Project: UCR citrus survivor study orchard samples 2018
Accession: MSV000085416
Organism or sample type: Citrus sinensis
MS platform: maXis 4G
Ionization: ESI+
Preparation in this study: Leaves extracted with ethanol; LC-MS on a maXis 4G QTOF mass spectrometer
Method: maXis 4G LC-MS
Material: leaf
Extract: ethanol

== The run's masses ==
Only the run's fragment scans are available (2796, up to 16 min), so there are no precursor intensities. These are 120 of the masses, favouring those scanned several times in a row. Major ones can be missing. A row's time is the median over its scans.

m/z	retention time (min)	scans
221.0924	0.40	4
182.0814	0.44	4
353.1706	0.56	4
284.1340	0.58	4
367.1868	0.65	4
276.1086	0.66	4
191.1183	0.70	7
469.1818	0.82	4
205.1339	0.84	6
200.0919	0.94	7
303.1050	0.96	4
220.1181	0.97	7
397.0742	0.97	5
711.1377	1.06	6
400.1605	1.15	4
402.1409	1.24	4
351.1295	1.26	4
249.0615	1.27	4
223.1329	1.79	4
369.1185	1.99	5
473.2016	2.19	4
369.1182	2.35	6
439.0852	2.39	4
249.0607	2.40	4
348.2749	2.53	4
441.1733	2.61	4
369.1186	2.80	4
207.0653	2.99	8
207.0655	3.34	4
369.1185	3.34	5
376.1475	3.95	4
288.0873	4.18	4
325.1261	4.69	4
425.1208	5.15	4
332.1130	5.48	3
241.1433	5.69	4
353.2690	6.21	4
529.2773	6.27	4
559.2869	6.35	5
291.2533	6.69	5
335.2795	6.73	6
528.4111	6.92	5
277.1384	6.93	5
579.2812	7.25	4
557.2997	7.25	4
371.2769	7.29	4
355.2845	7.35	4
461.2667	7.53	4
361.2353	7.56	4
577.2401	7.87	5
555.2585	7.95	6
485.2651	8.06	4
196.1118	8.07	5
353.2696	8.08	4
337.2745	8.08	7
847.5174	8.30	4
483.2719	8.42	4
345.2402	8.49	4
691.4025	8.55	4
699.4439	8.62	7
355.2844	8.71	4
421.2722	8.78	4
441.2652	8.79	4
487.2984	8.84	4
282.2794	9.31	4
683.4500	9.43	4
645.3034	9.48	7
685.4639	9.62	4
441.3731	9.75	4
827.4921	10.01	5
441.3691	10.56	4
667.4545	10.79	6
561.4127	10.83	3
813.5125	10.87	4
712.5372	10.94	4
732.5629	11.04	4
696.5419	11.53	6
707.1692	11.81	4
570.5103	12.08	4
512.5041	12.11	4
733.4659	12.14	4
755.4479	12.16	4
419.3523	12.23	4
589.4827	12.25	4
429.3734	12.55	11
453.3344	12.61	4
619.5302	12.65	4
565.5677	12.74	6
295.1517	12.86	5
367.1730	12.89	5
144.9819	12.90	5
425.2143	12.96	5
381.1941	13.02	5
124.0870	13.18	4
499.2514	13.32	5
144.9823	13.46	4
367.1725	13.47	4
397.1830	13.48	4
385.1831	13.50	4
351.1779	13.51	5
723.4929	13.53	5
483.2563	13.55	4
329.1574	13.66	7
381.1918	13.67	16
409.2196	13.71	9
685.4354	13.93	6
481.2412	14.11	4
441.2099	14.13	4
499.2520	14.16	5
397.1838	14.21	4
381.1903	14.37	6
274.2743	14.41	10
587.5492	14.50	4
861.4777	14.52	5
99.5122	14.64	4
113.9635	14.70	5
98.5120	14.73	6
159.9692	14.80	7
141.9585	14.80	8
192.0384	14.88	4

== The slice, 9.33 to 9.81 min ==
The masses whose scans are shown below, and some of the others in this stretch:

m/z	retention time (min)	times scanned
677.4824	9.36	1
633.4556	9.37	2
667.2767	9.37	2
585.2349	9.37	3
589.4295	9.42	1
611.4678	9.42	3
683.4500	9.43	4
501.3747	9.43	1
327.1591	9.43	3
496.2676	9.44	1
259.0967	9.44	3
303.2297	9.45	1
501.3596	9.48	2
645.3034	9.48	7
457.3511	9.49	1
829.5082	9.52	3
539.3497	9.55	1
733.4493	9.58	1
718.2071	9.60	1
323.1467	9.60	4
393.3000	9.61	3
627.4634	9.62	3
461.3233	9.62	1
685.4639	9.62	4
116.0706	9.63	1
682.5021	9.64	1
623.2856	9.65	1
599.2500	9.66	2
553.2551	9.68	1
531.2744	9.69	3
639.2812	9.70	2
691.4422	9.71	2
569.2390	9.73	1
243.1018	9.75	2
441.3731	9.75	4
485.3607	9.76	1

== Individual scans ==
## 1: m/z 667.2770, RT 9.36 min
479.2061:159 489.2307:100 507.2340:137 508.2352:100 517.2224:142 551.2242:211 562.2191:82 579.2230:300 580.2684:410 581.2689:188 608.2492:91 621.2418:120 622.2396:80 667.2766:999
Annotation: Ion formula probably C37H39N4O8+.
Peak assignments: 667.2766 = C37H39N4O8+ (precursor) | 622.2396 = C35H34N4O7+• | 608.2492 = C36H36N2O7+• | 580.2684 = C36H38NO6+ | 579.2230 = C33H31N4O6+ | 562.2191 = C30H32N3O8+ | 551.2242 = C29H33N3O8+• | 507.2340 = C28H33N3O6+•

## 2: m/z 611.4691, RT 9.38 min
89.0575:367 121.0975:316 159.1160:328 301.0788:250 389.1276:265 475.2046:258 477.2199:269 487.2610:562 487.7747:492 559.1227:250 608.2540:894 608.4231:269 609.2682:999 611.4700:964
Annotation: The ion is C39H63O5+. A better scan would help confirm this. Some main peaks are unassigned, so the spectrum may be mixed.

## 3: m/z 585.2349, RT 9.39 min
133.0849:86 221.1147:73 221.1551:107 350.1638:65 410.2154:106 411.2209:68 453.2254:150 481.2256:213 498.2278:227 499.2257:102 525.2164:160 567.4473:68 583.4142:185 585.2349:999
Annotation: No formula scored well. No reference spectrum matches.

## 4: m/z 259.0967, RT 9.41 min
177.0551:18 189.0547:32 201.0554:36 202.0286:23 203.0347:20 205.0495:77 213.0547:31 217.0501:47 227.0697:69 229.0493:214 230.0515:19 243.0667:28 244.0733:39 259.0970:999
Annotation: The ion is C15H15O4+.
Peak assignments: 259.0970 = C15H15O4+ (precursor) | 244.0733 = C14H12O4+• | 229.0493 = C13H9O4+ | 227.0697 = C14H11O3+ | 217.0501 = C12H9O4+ | 213.0547 = C13H9O3+ | 205.0495 = C11H9O4+ | 203.0347 = C11H7O4+ | 201.0554 = C12H9O3+ | 189.0547 = C11H9O3+ | 177.0551 = C10H9O3+

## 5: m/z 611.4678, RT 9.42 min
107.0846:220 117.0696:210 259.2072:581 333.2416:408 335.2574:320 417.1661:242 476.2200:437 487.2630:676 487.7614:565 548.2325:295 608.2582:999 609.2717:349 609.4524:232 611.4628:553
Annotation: By mass alone: 117.0696 C9H9+. No formula scored well. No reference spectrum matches.

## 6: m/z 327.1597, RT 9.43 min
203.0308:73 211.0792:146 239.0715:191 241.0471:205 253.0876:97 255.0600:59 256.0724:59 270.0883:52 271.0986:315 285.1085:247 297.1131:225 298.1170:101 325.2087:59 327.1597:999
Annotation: The ion is C20H23O4+. A better scan would help confirm this.

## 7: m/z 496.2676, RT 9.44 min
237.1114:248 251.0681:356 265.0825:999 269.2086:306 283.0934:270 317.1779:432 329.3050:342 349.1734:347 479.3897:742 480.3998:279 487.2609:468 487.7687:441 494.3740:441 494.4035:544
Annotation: No formula scored well. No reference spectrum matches.

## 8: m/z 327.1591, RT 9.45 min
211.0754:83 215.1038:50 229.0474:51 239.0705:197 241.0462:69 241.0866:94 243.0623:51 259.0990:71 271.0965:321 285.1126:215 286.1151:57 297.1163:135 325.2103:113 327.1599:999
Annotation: The ion is C20H23O4+. A better scan would help confirm this.

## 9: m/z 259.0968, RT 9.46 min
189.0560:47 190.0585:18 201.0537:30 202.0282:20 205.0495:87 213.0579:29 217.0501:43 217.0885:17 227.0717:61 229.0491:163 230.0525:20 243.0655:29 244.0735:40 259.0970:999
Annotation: The ion is C15H15O4+. A better scan would help confirm this.
Peak assignments: 259.0970 = C15H15O4+ (precursor) | 244.0735 = C14H12O4+• | 243.0655 = C14H11O4+ | 229.0491 = C13H9O4+ | 217.0501 = C12H9O4+ | 205.0495 = C11H9O4+ | 201.0537 = C12H9O3+

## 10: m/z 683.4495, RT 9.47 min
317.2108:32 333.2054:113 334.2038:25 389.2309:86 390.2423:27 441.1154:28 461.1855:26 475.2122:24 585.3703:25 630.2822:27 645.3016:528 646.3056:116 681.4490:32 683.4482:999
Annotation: Ion formula probably C39H64NaO8+. A better scan would help confirm this.

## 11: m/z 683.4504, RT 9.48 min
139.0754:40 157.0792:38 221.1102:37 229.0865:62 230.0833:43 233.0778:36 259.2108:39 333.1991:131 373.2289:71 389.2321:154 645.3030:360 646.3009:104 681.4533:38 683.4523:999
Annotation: Ion formula probably C39H64NaO8+. A better scan would help confirm this.

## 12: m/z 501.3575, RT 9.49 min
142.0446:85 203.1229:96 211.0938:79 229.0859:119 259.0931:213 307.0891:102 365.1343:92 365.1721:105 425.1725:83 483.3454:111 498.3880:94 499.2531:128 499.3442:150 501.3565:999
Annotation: Ion formula probably C31H49O5+. A better scan would help confirm this.

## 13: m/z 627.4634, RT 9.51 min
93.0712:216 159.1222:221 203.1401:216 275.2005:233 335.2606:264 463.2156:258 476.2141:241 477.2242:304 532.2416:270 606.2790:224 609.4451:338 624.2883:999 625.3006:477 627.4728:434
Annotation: Ion formula probably C39H63O6+. A better scan would help confirm this. Some main peaks are unassigned, so the spectrum may be mixed.

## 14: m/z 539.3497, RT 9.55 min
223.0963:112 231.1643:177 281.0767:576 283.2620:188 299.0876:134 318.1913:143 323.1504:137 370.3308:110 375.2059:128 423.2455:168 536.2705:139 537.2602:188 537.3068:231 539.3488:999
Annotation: No formula scored well. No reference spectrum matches.

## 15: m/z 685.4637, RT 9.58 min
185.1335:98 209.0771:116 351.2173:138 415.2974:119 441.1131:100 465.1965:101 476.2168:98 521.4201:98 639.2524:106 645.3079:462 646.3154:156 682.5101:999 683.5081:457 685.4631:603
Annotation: No formula scored well. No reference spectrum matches.

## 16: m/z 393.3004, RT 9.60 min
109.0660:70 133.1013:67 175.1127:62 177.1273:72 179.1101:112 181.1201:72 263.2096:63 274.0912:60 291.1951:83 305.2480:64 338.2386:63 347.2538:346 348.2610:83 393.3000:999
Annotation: Ion formula probably C24H41O4+.

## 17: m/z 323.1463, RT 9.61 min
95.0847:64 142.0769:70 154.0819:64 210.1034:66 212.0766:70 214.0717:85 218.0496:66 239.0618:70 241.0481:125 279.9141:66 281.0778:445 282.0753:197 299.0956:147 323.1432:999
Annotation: By mass alone: 95.0847 C7H11+. No formula scored well. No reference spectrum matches.

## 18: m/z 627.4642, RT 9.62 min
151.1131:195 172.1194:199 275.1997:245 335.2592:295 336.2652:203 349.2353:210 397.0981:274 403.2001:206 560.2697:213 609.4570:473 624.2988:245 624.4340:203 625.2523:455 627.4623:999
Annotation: Ion formula probably C39H63O6+. A better scan would help confirm this. Some main peaks are unassigned, so the spectrum may be mixed.

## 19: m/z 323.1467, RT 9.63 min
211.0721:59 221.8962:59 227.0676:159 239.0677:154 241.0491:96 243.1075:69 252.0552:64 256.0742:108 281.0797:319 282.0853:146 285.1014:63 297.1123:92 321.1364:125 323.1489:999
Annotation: No formula scored well. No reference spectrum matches.

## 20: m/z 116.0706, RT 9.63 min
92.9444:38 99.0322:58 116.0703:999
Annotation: Ion formula probably C5H10NO2+. A better scan would help confirm this.

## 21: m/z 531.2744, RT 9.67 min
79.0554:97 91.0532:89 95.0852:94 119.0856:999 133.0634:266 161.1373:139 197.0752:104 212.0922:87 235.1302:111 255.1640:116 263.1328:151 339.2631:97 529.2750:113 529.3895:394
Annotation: Ion formula probably C29H35F4N4O+. A better scan would help confirm this.
Peak assignments: 197.0752 = C14H10F+ | 133.0634 = C7H7N3+• | 119.0856 = C9H11+ | 95.0852 = C7H11+ | 91.0532 = C7H7+ | 79.0554 = C3H8FO+

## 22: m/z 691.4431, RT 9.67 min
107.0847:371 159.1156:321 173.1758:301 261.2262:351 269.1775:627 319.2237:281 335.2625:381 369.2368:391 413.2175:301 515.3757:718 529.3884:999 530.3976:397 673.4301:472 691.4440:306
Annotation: Ion formula probably C39H63O10+. A better scan would help confirm this. Some main peaks are unassigned, so the spectrum may be mixed.

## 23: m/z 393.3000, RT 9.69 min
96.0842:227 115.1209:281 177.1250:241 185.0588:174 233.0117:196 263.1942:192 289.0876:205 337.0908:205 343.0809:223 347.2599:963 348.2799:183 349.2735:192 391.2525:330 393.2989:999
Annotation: Ion formula probably C24H41O4+. A better scan would help confirm this. Some main peaks are unassigned, so the spectrum may be mixed.

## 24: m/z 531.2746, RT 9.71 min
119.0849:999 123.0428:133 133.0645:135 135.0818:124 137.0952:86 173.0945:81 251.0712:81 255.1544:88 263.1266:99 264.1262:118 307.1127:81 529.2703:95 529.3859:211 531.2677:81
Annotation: Ion formula probably C29H35F4N4O+. A better scan would help confirm this.
Peak assignments: 531.2677 = C29H35F4N4O+ (precursor) | 264.1262 = C17H16N2O+• | 137.0952 = C9H13O+ | 133.0645 = C9H9O+ | 123.0428 = C5H5N3O+• | 119.0849 = C9H11+

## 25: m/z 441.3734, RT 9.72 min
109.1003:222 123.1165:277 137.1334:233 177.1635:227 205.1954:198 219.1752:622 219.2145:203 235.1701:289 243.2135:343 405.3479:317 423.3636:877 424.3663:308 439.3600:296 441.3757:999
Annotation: Mass differences fit H2O to 423.3636. By mass alone: 123.1165 C9H15+. No formula scored well. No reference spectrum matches.

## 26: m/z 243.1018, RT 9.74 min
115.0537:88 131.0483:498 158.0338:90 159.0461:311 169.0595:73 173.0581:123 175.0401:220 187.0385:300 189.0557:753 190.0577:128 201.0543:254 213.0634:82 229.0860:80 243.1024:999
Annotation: The ion is C15H15O3+. A better scan would help confirm this.

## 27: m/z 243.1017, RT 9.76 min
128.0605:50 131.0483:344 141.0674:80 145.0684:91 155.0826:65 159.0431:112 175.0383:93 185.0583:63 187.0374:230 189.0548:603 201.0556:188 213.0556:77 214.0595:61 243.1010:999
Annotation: The ion is C15H15O3+.
Peak assignments: 243.1010 = C15H15O3+ (precursor) | 213.0556 = C13H9O3+ | 201.0556 = C12H9O3+ | 189.0548 = C11H9O3+ | 175.0383 = C10H7O3+ | 159.0431 = C10H7O2+ | 131.0483 = C9H7O+

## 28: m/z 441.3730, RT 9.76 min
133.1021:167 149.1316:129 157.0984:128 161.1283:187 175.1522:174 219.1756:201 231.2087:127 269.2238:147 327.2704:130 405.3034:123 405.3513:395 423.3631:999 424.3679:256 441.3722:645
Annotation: The ion is C30H49O2+.
Peak assignments: 441.3722 = C30H49O2+ (precursor) | 423.3631 = C30H47O+ | 405.3513 = C30H45+ | 149.1316 = C11H17+ | 133.1021 = C10H13+
Chance of each structure: Protopanaxatriol, CC(C)=CCCC(C)(O)C1CCC2(C)C1C(O)CC1C3(C)CCC(O)C(C)(C)C3C(O)CC12C as [M+H-2H2O]+ (0.10) | Kulinone, CC(C)=CCCC(C)C1C(O)CC2(C)C3=CCC4C(C)(C)C(=O)CCC4(C)C3CCC12C as [M+H]+ (0.08) | 24-hydroxycycloart-25-en-3-one, C=C(C)C(O)CCC(C)C1CCC2(C)C3CCC4C(C)(C)C(=O)CCC45CC35CCC12C as [M+H]+ (0.06) | none of these (0.76)

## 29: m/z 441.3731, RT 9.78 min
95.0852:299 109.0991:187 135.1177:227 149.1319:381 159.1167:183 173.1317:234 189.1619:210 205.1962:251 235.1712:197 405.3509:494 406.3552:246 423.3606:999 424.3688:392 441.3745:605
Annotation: The ion is C30H49O2+.
Peak assignments: 441.3745 = C30H49O2+ (precursor) | 424.3688 = C30H48O+• | 423.3606 = C30H47O+ | 405.3509 = C30H45+ | 173.1317 = C13H17+ | 159.1167 = C12H15+ | 149.1319 = C11H17+ | 135.1177 = C10H15+ | 95.0852 = C7H11+

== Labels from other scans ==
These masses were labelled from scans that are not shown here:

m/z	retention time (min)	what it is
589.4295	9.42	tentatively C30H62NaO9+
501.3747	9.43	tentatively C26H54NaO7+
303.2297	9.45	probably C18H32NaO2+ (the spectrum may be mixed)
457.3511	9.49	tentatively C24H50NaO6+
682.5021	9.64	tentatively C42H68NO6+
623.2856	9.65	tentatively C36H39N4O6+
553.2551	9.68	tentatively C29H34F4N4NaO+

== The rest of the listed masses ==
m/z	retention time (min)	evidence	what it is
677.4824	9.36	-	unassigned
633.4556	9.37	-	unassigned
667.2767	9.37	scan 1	tentatively C37H39N4O8+
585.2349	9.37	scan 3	unassigned
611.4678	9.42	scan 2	probably C39H63O5+ (the spectrum may be mixed)
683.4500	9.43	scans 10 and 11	tentatively C39H64NaO8+
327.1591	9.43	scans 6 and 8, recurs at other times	probably C20H23O4+ (perhaps background, or a peak's tail)
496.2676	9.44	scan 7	unassigned
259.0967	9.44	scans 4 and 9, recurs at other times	C15H15O4+ (perhaps background, or a peak's tail)
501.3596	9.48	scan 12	tentatively C31H49O5+
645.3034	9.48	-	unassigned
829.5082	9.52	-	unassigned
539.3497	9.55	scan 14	unassigned
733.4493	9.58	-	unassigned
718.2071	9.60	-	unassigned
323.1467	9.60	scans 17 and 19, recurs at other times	unassigned (perhaps background, or a peak's tail)
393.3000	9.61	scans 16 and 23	tentatively C24H41O4+
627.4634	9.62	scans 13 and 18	tentatively C39H63O6+ (the spectrum may be mixed)
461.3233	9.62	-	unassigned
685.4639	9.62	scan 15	unassigned
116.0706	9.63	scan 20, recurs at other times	tentatively C5H10NO2+ (perhaps background, or a peak's tail)
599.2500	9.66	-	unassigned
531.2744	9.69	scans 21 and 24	tentatively C29H35F4N4O+
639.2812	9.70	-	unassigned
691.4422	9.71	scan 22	tentatively C39H63O10+ (the spectrum may be mixed)
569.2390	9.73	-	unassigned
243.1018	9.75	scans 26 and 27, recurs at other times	probably C15H15O3+ (perhaps background, or a peak's tail)
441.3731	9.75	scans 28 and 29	C30H49O2+
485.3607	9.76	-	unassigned